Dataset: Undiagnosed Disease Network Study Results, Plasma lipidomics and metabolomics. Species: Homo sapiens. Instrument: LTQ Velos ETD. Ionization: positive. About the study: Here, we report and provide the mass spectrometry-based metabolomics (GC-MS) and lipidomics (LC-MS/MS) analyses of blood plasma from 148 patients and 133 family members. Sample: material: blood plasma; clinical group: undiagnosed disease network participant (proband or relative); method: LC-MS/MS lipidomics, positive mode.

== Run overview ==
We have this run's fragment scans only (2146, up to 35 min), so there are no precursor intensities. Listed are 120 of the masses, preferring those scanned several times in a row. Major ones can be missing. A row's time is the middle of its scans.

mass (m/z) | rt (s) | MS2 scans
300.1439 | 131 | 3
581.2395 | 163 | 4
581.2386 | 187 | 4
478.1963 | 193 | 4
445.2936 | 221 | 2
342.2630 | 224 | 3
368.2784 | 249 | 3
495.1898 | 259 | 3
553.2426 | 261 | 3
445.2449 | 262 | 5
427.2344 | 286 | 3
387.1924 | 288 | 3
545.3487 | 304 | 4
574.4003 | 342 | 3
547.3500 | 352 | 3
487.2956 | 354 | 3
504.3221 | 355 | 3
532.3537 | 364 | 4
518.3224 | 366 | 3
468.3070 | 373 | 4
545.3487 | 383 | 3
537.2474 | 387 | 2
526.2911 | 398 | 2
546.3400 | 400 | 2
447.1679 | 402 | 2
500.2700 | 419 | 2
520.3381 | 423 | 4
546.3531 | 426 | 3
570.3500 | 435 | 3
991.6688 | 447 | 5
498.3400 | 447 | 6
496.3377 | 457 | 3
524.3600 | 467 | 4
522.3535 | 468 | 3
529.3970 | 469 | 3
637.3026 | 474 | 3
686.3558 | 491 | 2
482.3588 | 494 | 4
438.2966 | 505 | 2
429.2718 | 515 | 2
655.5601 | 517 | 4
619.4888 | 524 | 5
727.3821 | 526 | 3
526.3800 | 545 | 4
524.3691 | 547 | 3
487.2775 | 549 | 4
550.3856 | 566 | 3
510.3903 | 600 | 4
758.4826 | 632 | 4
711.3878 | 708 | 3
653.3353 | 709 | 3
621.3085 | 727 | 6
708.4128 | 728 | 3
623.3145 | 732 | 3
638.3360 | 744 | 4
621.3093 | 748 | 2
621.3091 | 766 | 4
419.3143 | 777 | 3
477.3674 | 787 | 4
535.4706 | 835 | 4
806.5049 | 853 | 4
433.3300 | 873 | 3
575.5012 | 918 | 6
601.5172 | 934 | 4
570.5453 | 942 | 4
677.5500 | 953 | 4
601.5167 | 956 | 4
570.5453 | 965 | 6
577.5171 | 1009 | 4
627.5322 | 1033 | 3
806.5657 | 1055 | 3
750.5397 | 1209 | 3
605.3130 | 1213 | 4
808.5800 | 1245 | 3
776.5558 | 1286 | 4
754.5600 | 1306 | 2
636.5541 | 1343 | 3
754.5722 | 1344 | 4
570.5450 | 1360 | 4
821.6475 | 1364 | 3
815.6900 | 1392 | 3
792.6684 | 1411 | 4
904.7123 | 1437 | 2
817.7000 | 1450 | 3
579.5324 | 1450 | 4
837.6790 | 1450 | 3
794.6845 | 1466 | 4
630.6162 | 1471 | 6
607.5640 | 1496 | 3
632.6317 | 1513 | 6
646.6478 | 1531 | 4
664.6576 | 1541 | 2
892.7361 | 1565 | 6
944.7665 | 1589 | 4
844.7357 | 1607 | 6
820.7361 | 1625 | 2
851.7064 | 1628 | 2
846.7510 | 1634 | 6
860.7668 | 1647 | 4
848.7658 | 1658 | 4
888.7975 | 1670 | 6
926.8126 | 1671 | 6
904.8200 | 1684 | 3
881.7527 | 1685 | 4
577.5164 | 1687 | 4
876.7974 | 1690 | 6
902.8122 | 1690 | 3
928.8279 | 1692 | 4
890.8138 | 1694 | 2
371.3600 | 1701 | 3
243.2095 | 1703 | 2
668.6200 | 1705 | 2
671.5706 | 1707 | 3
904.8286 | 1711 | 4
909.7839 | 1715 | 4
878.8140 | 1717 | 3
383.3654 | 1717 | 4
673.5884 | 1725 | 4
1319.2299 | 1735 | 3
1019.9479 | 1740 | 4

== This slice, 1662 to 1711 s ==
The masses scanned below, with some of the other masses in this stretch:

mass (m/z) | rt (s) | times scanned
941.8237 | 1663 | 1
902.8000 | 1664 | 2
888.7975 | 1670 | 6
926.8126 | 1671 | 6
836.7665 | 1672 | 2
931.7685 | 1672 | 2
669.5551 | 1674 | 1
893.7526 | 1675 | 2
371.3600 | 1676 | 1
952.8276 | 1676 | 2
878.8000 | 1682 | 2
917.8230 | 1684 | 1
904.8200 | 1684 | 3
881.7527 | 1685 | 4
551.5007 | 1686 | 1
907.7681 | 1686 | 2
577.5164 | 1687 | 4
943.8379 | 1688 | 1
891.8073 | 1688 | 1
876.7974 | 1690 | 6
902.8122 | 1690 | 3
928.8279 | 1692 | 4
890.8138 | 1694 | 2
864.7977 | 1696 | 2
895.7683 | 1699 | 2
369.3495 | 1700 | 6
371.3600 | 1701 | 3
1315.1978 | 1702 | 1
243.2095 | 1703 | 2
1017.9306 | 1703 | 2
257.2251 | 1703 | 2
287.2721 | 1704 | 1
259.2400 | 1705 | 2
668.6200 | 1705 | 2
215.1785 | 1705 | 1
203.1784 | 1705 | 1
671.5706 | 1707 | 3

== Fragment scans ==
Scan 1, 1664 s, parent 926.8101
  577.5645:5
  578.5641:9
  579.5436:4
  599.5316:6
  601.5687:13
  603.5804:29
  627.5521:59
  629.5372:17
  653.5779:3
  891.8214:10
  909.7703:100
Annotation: Tentative composition C59H108NO6+. This scan alone may not settle the call.

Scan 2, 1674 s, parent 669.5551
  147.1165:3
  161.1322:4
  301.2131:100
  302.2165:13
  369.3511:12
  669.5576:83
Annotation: Ion C45H74NaO2+, likely [M+Na]+ of C45H74O2; structure open. Confidence 0.88. Class: Steroids and steroid derivatives. This scan alone may not settle the call.
Peak formulas, by exact mass:
  669.5576: C45H74NaO2+ (precursor)
  369.3511: C27H45+
  301.2131: C18H30NaO2+
  161.1322: C12H17+

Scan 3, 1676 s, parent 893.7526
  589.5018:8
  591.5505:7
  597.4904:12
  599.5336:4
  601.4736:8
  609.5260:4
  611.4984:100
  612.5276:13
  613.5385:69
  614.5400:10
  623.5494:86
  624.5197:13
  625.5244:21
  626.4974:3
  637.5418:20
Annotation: Tentative composition C56H102NaO6+. This scan alone may not settle the call.

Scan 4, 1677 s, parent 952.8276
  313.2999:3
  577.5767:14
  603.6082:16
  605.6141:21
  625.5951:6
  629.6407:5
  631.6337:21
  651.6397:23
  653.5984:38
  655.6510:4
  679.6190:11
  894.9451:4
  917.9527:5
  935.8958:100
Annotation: Tentative composition C61H110NO6+.

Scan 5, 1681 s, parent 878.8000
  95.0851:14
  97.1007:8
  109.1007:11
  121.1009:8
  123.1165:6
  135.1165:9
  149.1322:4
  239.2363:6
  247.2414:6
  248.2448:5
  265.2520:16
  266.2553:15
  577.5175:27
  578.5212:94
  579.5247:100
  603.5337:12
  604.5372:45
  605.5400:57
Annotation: Low-mass fragments fit 135.1165 C10H15+, 123.1165 C9H15+, 121.1009 C9H13+, 109.1007 C8H13+, 97.1007 C7H13+, 95.0851 C7H11+.

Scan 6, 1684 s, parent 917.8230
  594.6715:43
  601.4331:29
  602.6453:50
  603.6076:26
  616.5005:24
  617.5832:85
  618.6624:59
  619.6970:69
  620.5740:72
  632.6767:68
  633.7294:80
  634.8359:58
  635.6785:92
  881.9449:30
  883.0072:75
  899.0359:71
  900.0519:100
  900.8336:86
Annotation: Tentative composition C57H109N2O6+. This scan alone may not settle the call.

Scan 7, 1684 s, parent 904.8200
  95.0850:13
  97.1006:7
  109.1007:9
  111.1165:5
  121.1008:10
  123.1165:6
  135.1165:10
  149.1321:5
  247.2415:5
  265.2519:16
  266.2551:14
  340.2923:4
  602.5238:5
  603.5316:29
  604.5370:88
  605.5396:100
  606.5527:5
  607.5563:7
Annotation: The ion is C57H108NO6+. The selected precursor is its M+2 isotope peak.

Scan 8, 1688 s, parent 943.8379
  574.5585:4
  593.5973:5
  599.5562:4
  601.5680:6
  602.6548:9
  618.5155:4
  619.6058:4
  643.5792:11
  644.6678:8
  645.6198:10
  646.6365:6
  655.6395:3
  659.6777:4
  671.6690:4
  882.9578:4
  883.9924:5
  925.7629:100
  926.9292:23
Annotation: Tentative composition C59H111N2O6+. Another ion of the same compound would help confirm this. Much of the strong signal is not assigned to this ion.

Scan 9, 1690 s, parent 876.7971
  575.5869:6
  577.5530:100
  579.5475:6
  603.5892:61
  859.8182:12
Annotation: Tentative composition C55H106NO6+.
Peak formulas, by exact mass:
  577.5530: C38H73O3+

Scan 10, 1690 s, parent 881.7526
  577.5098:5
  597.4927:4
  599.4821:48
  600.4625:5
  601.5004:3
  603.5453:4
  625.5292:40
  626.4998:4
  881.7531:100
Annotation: Tentative composition C55H102NaO6+. This scan alone may not settle the call.

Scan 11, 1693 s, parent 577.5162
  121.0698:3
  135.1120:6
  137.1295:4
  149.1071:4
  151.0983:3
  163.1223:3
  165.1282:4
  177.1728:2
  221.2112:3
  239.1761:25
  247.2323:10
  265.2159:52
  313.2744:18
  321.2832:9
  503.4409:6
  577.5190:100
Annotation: Tentative composition C37H69O4+.

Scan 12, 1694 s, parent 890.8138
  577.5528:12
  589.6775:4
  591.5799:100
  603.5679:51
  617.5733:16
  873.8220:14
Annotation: Tentative composition C56H108NO6+. This scan alone may not settle the call.

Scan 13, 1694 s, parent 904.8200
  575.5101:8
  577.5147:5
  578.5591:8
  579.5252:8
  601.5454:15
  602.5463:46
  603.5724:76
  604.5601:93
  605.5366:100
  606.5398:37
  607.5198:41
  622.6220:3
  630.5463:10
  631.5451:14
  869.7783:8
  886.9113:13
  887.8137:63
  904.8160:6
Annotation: The ion is C57H108NO6+. The selected precursor is its M+2 isotope peak.

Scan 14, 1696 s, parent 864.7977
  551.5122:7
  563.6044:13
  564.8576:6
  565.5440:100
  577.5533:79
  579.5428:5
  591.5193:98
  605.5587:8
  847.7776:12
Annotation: Tentative composition C54H106NO6+. Confidence 0.88. Class: Glycerolipids.
Peak formulas, by exact mass:
  591.5193: C37H69NO4+•
  577.5533: C38H73O3+

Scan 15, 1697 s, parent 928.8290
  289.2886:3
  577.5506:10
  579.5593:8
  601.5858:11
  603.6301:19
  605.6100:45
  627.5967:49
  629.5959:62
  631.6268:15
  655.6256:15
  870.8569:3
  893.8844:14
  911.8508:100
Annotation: Tentative composition C59H110NO6+.

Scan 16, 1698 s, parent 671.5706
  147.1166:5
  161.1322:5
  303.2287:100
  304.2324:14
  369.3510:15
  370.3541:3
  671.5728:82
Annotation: A weak lead: CE 18:2, C45H76O2, [M+Na]+. Confidence 0.57.
Peak formulas, by exact mass:
  671.5728: C45H76NaO2+ (precursor)
  369.3510: C27H45+
  303.2287: C18H32NaO2+
  161.1322: C12H17+
  147.1166: C11H15+

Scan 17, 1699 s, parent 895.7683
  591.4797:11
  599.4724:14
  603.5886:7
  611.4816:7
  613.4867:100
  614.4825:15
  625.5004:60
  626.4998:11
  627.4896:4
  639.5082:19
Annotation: The ion is C56H104NaO6+. This scan alone may not settle the call.

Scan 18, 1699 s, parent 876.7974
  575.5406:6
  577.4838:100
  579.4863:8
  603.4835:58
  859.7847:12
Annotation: Tentative composition C55H106NO6+.

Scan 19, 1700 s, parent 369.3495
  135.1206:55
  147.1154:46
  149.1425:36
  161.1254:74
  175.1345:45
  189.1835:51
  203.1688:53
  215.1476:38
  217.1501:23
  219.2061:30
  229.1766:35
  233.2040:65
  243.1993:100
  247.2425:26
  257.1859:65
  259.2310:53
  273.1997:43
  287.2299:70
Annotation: The ion is C27H45+. This scan alone may not settle the call. Much of the strong signal is not assigned to this ion.

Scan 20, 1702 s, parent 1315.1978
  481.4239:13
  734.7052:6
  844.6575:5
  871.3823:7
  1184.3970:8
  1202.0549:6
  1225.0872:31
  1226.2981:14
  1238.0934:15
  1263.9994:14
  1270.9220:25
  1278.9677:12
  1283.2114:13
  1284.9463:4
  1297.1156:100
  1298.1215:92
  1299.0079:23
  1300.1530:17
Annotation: Tentative composition C90H156NO4+. Another ion of the same compound would help confirm this. Much of the strong signal is not assigned to this ion.

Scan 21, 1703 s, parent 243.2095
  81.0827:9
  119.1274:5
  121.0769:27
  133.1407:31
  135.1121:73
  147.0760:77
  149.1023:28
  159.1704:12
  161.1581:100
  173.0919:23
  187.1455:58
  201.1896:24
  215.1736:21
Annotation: The ion is C18H27+. This scan alone may not settle the call. Much of the strong signal is not assigned to this ion.

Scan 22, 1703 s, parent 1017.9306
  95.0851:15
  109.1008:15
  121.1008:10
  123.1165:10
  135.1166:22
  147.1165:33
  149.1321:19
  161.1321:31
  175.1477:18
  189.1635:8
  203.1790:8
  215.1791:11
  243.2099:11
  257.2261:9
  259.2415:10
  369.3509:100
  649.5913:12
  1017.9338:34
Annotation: Low-mass fragments fit 161.1321 C12H17+, 149.1321 C11H17+, 147.1165 C11H15+, 135.1166 C10H15+, 123.1165 C9H15+, 121.1008 C9H13+, 109.1008 C8H13+, 95.0851 C7H11+.

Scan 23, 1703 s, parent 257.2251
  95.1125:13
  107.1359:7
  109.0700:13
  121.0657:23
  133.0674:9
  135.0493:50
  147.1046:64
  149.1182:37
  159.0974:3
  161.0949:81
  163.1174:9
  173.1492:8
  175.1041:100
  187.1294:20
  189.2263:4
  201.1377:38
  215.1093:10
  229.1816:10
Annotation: The ion is C19H29+. This scan alone may not settle the call. Much of the strong signal is not assigned to this ion.

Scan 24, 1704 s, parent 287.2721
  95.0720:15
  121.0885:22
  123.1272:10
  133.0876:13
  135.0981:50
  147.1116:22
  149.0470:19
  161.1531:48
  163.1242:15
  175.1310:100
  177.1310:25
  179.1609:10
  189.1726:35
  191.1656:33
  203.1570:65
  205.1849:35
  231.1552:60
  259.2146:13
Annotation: The ion is C21H35+. This scan alone may not settle the call. Much of the strong signal is not assigned to this ion.

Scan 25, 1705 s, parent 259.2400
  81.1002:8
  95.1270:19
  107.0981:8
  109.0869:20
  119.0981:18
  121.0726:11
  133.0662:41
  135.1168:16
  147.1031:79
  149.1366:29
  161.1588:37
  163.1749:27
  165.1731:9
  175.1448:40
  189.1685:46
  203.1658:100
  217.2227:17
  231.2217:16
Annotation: The ion is C19H31+. This scan alone may not settle the call. Much of the strong signal is not assigned to this ion.

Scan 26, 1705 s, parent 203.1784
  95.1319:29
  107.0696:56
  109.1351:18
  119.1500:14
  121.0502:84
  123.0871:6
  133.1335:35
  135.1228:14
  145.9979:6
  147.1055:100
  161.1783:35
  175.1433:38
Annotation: Tentative composition C15H23+. This scan alone may not settle the call. Much of the strong signal is not assigned to this ion.

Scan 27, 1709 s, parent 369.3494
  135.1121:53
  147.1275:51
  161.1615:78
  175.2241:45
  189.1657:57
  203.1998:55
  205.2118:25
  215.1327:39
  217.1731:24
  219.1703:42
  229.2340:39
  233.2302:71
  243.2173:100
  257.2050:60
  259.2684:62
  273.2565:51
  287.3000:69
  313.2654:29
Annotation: Tentative composition C27H45+. This scan alone may not settle the call. Much of the strong signal is not assigned to this ion.

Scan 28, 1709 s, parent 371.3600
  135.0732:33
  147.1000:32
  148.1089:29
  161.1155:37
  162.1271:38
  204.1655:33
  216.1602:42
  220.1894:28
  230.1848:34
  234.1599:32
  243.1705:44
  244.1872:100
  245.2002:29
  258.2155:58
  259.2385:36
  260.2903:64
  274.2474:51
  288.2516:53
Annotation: Low-mass fragments fit 162.1271 C11H16N+.

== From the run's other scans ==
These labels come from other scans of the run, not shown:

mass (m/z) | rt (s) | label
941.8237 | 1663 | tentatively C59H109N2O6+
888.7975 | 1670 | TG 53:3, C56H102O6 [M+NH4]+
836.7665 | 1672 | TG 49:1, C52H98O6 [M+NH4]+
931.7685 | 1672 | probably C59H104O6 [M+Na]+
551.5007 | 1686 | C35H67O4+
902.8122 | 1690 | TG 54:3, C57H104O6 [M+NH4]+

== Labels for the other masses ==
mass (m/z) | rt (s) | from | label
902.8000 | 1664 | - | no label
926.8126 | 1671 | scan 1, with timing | probably [M+NH4]+ of the molecule that gives 931.7685 (C59H104O6)
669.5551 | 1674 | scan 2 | probably C45H74O2 [M+Na]+
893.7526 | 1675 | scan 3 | tentatively C56H102NaO6+
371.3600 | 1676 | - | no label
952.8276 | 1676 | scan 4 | tentatively C61H110NO6+
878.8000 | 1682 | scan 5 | no label
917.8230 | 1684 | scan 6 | tentatively C57H109N2O6+
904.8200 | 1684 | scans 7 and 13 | perhaps an isotope peak of C57H108NO6+
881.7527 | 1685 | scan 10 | tentatively C55H102NaO6+
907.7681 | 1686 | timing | probably [M+Na]+ of the molecule that gives 902.8122 (TG 54:3)
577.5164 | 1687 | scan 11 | tentatively C37H69O4+
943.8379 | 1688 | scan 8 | tentatively C59H111N2O6+ (the spectrum may be mixed)
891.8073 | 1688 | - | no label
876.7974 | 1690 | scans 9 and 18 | tentatively C55H106NO6+
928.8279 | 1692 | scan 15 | tentatively C59H110NO6+
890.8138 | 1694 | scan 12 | tentatively C56H108NO6+
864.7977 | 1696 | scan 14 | tentatively C54H106NO6+
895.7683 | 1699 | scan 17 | probably C56H104NaO6+
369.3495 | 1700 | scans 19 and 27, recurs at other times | probably C27H45+ (the spectrum may be mixed) (perhaps background, or a peak's tail)
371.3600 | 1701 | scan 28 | no label
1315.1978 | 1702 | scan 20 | tentatively C90H156NO4+ (the spectrum may be mixed)
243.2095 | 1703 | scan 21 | probably C18H27+ (the spectrum may be mixed)
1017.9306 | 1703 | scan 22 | no label
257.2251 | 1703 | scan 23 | probably C19H29+ (the spectrum may be mixed)
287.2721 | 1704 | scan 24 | probably C21H35+ (the spectrum may be mixed)
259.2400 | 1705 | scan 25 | probably C19H31+ (the spectrum may be mixed)
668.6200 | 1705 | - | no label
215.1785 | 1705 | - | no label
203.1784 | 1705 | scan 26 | tentatively C15H23+ (the spectrum may be mixed)
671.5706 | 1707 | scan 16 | tentatively CE 18:2, C45H76O2 [M+Na]+

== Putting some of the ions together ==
- At 1672 s, 2 masses probably come from one molecule, C59H104O6: 931.7685 [M+Na]+ and 926.8126 [M+NH4]+.
- At 1690 s, 2 masses probably come from one molecule, TG 54:3 (C57H104O6): 902.8122 [M+NH4]+ and 907.7681 [M+Na]+.